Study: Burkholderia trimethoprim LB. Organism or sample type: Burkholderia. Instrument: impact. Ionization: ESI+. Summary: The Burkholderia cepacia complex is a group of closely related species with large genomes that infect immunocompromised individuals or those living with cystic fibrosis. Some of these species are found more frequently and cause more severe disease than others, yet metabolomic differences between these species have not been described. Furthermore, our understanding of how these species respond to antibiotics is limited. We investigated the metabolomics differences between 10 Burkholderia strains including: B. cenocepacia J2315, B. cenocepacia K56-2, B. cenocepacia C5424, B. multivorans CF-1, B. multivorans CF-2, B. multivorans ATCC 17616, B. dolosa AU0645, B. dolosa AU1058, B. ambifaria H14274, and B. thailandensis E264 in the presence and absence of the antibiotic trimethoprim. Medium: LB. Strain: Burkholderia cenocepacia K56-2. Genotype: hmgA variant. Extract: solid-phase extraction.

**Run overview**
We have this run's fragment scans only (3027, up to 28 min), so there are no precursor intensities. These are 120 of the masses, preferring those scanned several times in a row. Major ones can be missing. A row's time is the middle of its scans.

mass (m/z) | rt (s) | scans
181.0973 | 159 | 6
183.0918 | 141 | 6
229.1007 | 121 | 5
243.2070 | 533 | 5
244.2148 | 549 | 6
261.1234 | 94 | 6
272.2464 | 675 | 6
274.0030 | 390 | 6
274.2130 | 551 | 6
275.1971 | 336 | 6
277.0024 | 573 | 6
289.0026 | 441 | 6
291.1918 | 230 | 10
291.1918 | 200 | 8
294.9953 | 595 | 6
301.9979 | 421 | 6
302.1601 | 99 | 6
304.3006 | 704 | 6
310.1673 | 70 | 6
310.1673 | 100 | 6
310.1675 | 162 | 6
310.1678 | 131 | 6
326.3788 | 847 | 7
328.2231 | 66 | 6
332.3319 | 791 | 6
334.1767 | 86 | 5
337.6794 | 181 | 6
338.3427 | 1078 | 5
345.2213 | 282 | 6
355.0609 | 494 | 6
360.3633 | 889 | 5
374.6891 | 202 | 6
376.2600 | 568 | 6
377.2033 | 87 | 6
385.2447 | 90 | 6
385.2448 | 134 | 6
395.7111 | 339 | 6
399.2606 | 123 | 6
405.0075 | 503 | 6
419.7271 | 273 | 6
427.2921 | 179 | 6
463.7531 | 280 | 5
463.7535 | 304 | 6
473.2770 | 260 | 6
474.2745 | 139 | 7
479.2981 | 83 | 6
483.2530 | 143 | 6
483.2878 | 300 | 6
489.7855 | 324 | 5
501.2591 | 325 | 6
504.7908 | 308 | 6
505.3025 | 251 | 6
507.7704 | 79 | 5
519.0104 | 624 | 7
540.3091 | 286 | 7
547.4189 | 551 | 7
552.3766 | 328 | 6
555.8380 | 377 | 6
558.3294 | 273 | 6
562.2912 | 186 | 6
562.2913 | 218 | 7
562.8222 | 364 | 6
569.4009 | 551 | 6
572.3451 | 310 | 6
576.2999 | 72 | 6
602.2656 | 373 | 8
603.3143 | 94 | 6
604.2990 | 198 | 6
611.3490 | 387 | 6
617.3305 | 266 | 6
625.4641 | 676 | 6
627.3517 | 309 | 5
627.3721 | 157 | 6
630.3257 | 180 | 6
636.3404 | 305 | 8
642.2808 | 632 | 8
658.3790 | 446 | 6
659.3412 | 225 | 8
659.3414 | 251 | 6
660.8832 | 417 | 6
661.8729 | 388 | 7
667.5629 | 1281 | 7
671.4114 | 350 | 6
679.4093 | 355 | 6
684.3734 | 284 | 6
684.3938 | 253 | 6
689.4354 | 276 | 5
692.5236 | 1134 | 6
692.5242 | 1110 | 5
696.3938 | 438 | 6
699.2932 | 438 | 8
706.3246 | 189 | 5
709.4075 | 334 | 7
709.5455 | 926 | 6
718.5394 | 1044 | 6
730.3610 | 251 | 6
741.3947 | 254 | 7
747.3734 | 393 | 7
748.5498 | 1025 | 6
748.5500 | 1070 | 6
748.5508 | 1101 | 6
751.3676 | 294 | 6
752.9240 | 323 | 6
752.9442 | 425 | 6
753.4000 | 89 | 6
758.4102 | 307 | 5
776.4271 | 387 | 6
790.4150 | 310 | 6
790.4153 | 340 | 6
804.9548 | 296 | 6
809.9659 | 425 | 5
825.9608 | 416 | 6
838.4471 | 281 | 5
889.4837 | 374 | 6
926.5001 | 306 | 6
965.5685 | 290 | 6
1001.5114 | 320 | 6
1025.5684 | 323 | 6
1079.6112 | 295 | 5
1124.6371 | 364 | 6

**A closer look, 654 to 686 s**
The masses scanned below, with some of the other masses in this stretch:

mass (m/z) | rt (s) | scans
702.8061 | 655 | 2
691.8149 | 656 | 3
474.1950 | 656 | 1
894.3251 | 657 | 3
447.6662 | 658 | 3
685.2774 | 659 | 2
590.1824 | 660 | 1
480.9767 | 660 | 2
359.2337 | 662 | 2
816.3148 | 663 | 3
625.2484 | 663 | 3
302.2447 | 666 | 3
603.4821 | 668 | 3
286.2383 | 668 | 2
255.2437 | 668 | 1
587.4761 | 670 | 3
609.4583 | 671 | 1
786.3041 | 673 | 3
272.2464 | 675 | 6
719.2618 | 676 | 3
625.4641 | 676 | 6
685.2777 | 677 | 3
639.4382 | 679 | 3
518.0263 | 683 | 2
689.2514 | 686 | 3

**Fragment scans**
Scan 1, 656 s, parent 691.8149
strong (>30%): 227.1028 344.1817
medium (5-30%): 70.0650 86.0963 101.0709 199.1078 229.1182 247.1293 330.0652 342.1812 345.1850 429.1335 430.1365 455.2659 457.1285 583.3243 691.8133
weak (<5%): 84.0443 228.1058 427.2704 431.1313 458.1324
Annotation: Fragments with one fitting formula: 101.0709 C4H9N2O+, 86.0963 C5H12N+, 70.0650 C4H8N+.

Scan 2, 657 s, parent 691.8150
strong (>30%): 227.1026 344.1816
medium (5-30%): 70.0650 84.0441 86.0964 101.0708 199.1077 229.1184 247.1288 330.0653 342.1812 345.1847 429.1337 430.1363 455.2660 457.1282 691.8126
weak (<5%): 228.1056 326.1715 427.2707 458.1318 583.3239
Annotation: Fragments with one fitting formula: 101.0708 C4H9N2O+, 86.0964 C5H12N+, 84.0441 C4H6NO+, 70.0650 C4H8N+.

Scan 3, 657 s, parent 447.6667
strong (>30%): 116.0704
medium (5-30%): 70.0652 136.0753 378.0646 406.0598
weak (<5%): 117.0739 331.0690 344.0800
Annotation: Fragments with one fitting formula: 136.0753 C8H10NO+, 116.0704 C5H10NO2+, 70.0652 C4H8N+. Commonly read as 70.0652 (proline immonium), though other structures fit.

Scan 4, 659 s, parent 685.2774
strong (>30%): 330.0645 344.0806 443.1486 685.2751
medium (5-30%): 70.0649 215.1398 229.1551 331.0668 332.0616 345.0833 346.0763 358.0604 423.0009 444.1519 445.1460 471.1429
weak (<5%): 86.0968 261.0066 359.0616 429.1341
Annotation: Tentative formulas, best first: C33H46N2NaO10S+ 0.38. Fragments with one fitting formula: 70.0649 C4H8N+.

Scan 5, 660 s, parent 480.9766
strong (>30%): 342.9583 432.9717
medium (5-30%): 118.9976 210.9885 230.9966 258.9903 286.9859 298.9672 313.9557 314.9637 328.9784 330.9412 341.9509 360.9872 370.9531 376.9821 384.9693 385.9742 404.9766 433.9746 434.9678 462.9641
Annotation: Likely inorganic or metal-containing ion.

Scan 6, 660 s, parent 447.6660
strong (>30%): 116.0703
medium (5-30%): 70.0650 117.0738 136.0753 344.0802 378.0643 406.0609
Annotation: Fragments with one fitting formula: 136.0753 C8H10NO+, 116.0703 C5H10NO2+, 70.0650 C4H8N+. Commonly read as 70.0650 (proline immonium), though other structures fit.

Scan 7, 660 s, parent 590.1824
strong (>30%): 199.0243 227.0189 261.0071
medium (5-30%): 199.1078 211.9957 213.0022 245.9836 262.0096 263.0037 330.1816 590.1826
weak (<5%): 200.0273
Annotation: Tentative formulas, best first: C21H33N3NaO15+ 0.10.

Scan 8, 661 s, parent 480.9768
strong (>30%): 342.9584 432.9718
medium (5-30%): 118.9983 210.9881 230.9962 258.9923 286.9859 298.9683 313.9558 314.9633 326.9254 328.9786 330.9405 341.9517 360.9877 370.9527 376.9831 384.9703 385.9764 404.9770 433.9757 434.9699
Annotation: Likely inorganic or metal-containing ion.

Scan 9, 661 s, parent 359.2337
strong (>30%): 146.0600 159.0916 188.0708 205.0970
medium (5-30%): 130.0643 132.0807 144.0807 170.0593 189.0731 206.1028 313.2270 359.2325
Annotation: C21H30N2O3, seen as [M+H]+. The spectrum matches C10:0 N-Acyl Tryptophan, CCCCCCCCCC(=O)NC(Cc1c[nH]c2ccccc12)C(=O)O (MSI level 2).
Peak formulas, by exact mass:
- 130.0643 = C9H8N+ indolylmethyl (quinolinium)
- 132.0807 = C9H10N+ from *Cc1c[nH]c2ccccc12
- 144.0807 = C10H10N+
- 146.0600 = C9H8NO+
- 159.0916 = C10H11N2+ tryptophan immonium
- 170.0593 = C11H8NO+
- 188.0708 = C11H10NO2+ from *C(Cc1c[nH]c2ccccc12)C(=O)O
- 205.0970 = C11H13N2O2+ from *NC(Cc1c[nH]c2ccccc12)C(=O)O
- 313.2270 = C20H29N2O+ (loss of CH2O2)
- 359.2325 = C21H31N2O3+ precursor

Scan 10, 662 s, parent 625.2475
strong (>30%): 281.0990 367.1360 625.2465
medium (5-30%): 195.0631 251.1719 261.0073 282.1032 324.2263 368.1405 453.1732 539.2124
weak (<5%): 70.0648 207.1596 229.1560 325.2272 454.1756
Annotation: [M+Na]+ of C28H42O14; best candidate, uncertain: CC1CC(=O)OC(C)CC(=O)OC(C)CC(=O)OC(C)CC(=O)OC(C)CC(=O)OC(C)CC(=O)OC(C)CC(=O)O1.
Structure candidates for C28H42O14 [M+Na]+, most likely first:
- CC1CC(=O)OC(C)CC(=O)OC(C)CC(=O)OC(C)CC(=O)OC(C)CC(=O)OC(C)CC(=O)OC(C)CC(=O)O1, p=0.63
- CCC1OC(=O)C(CC)OC(=O)C(CC)OC(=O)C(CC)OC(=O)C(CC)OC(=O)C(CC)OC(=O)C(CC)OC1=O, p=0.10
- none of these, p=0.27
Peak formulas, by exact mass:
- 195.0631 = C8H12NaO4+
- 207.1596 = C10H23O4+
- 229.1560 = C14H22NaO+
- 281.0990 = C12H18NaO6+
- 367.1360 = C16H24NaO8+
- 453.1732 = C20H30NaO10+
- 539.2124 = C26H35O12+
- 625.2465 = C28H42NaO14+ precursor

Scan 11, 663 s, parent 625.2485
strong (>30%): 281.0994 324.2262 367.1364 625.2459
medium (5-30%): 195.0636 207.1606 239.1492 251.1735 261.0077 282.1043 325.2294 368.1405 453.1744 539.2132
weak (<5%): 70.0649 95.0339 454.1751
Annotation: [M+Na]+ of C28H42O14; best candidate, uncertain: CC1CC(=O)OC(C)CC(=O)OC(C)CC(=O)OC(C)CC(=O)OC(C)CC(=O)OC(C)CC(=O)OC(C)CC(=O)O1.
Structure candidates for C28H42O14 [M+Na]+, most likely first:
- CC1CC(=O)OC(C)CC(=O)OC(C)CC(=O)OC(C)CC(=O)OC(C)CC(=O)OC(C)CC(=O)OC(C)CC(=O)O1, p=0.64
- CCC1OC(=O)C(CC)OC(=O)C(CC)OC(=O)C(CC)OC(=O)C(CC)OC(=O)C(CC)OC(=O)C(CC)OC1=O, p=0.10
- none of these, p=0.26
Peak formulas, by exact mass:
- 95.0339 = C2H7O4+
- 195.0636 = C8H12NaO4+
- 239.1492 = C10H23O6+
- 281.0994 = C12H18NaO6+
- 367.1364 = C16H24NaO8+
- 453.1744 = C22H29O10+
- 539.2132 = C26H35O12+
- 625.2459 = C28H42NaO14+ precursor

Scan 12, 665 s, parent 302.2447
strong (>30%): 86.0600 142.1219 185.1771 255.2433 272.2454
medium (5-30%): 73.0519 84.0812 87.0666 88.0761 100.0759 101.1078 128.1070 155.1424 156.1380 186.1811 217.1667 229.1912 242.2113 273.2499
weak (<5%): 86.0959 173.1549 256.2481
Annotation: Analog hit: Fragin | CCCCCCCC(=O)NCC(C(C)C)[N+]([O-])=NO | [M+H]+ | delta +28.0313 | +C2H4. Formula C15H31N3O3, [M+H]+. Most simply C2H4 more (chain two carbons longer, or two methyls), position undetermined.
Peak formulas, by exact mass:
- 84.0812 = C5H10N+
- 86.0600 = C4H8NO+
- 86.0959 = C5H12N+
- 88.0761 = C4H10NO+
- 100.0759 = C5H10NO+
- 101.1078 = C5H13N2+
- 128.1070 = C7H14NO+
- 142.1219 = C8H16NO+
- 155.1424 = C10H19O+
- 156.1380 = C9H18NO+
- 229.1912 = C12H25N2O2+ (loss of C3H7NO)
- 242.2113 = C14H28NO2+ (loss of CH4N2O)

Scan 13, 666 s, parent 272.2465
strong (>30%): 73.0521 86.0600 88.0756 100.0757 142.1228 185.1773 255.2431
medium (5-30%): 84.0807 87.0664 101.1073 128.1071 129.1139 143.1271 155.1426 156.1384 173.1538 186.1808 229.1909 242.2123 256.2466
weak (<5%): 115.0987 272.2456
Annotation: Fragments with one fitting formula: 101.1073 C5H13N2+.

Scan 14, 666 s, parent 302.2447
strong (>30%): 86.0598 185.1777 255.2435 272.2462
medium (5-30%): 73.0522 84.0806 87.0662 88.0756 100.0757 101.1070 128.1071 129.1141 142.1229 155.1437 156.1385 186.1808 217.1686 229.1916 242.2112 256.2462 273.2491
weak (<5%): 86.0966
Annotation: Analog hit: Fragin | CCCCCCCC(=O)NCC(C(C)C)[N+]([O-])=NO | [M+H]+ | delta +28.0313 | +C2H4. So [M+H]+ of C15H31N3O3. Reads as C2H4 more (chain two carbons longer, or two methyls).
Peak formulas, by exact mass:
- 84.0806 = C5H10N+
- 86.0598 = C4H8NO+
- 86.0966 = C5H12N+
- 88.0756 = C4H10NO+
- 100.0757 = C5H10NO+
- 101.1070 = C5H13N2+
- 128.1071 = C7H14NO+
- 142.1229 = C8H16NO+
- 155.1437 = C10H19O+
- 156.1385 = C9H18NO+
- 229.1916 = C12H25N2O2+ (loss of C3H7NO)
- 242.2112 = C14H28NO2+ (loss of CH4N2O)

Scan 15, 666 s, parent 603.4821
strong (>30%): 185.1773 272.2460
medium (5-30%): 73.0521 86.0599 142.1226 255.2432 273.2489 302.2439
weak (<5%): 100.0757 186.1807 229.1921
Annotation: Comes out with scan 12, and the two masses fit one molecule, C15H31N3O3, as [M+H]+ there and [2M+H]+ here. So this ion is probably C30H63N6O6+.
Structure candidates for C15H31N3O3 [2M+H]+, most likely first:
- CCCCCCCCCC(=O)NCC(C(C)C)[N+]([O-])=NO (in silico), p=0.21
- none of these, p=0.79
Peak formulas, by exact mass:
- 86.0599 = C4H8NO+
- 142.1226 = C8H16NO+
- 255.2432 = C15H31N2O+
- 302.2439 = C15H32N3O3+

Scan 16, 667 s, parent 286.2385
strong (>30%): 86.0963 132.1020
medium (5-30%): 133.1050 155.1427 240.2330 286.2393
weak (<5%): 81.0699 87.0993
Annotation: The ion is C16H32NO3+. Likely class: Carboxylic acids and derivatives.
Peak formulas, by exact mass:
- 81.0699 = C6H9+
- 86.0963 = C5H12N+
- 132.1020 = C6H14NO2+
- 155.1427 = C10H19O+
- 240.2330 = C15H30NO+ (loss of CH2O2)
- 286.2393 = C16H32NO3+ precursor

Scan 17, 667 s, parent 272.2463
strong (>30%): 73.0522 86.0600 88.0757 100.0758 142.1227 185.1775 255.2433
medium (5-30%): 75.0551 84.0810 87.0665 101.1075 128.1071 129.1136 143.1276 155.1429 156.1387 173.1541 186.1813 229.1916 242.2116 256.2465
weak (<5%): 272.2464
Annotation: Fragments with one fitting formula: 129.1136 C5H13N4+, 101.1075 C5H13N2+.

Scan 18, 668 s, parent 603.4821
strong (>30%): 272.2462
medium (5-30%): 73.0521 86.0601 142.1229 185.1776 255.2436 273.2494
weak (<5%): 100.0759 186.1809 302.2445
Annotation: Comes out with scan 12, and the two masses fit one molecule, C15H31N3O3, as [M+H]+ there and [2M+H]+ here. That would make the ion C30H63N6O6+.
Structure candidates for C15H31N3O3 [2M+H]+, most likely first:
- CCCCCCCCCC(=O)NCC(C(C)C)[N+]([O-])=NO (in silico), p=0.21
- none of these, p=0.79
Peak formulas, by exact mass:
- 86.0601 = C4H8NO+
- 142.1229 = C8H16NO+
- 255.2436 = C15H31N2O+

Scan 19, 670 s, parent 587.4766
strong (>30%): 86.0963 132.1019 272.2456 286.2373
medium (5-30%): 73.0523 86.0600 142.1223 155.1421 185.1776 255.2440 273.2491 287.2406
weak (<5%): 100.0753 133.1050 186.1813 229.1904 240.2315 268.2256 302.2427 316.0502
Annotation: Fragments with one fitting formula: 142.1223 C8H16NO+, 132.1019 C6H14NO2+, 86.0963 C5H12N+, 86.0600 C4H8NO+. Commonly read as 86.0963 (leucine or isoleucine immonium), though other structures fit.

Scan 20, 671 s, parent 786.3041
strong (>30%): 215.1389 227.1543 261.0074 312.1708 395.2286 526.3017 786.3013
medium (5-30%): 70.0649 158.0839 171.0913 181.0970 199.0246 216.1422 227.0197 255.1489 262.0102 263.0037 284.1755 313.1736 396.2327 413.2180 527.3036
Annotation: Fragments with one fitting formula: 171.0913 C11H11N2+, 70.0649 C4H8N+.

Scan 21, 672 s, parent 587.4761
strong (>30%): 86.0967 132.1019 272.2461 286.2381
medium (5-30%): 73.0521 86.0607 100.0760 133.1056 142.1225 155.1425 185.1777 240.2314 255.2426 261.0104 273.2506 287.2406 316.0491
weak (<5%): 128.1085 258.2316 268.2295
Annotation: Fragments with one fitting formula: 155.1425 C10H19O+, 142.1225 C8H16NO+, 132.1019 C6H14NO2+, 100.0760 C5H10NO+, 86.0967 C5H12N+. Commonly read as 86.0967 (leucine or isoleucine immonium), though other structures fit.

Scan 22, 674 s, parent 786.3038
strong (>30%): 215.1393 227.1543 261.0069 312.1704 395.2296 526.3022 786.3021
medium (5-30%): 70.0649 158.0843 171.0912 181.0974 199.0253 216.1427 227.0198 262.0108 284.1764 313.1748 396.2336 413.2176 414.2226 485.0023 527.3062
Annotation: Fragments with one fitting formula: 171.0912 C11H11N2+, 70.0649 C4H8N+.

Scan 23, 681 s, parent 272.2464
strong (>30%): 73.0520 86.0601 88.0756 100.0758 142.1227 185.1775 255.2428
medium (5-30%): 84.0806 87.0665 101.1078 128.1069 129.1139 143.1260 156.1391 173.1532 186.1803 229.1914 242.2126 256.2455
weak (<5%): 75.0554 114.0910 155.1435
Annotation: Fragments with one fitting formula: 101.1078 C5H13N2+.

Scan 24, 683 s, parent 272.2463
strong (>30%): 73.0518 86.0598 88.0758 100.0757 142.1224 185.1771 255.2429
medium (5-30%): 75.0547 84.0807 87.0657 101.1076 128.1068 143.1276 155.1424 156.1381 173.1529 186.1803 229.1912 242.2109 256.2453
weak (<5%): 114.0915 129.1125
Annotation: Fragments with one fitting formula: 101.1076 C5H13N2+.

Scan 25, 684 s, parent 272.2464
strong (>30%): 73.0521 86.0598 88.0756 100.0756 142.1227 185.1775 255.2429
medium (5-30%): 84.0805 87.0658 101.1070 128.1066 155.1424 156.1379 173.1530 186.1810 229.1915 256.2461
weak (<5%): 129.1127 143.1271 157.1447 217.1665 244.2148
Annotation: Unassigned.

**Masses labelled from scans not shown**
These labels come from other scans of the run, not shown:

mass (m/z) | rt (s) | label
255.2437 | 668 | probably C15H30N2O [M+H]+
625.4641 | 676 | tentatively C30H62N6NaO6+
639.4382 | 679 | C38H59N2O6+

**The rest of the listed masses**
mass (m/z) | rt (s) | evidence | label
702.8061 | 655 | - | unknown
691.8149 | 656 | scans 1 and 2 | unknown
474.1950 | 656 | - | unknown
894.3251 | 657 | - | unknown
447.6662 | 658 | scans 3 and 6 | unknown
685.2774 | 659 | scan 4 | unknown
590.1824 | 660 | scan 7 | unknown
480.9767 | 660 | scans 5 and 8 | probably an inorganic or metal-containing ion
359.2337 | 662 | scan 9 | putatively C10:0 N-Acyl Tryptophan, C21H30N2O3 [M+H]+
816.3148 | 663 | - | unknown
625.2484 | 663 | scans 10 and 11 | tentatively CC1CC(=O)OC(C)CC(=O)OC(C)CC(=O)OC(C)CC(=O)OC(C)CC(=O)OC(C)CC(=O)OC(C)CC(=O)O1, C28H42O14 [M+Na]+, usually a lab contaminant
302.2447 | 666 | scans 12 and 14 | probably C15H31N3O3 [M+H]+
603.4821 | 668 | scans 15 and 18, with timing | probably [2M+H]+ of the molecule that gives 302.2447 (C15H31N3O3)
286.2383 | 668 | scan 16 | C16H32NO3+
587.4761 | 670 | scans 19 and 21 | unknown
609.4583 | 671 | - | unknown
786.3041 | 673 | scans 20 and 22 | unknown
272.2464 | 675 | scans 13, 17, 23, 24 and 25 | unknown
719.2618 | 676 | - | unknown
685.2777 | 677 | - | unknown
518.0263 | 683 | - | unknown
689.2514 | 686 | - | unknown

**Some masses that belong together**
- At 666 s, 2 masses probably come from one molecule, C15H31N3O3: 302.2447 [M+H]+ and 603.4821 [2M+H]+.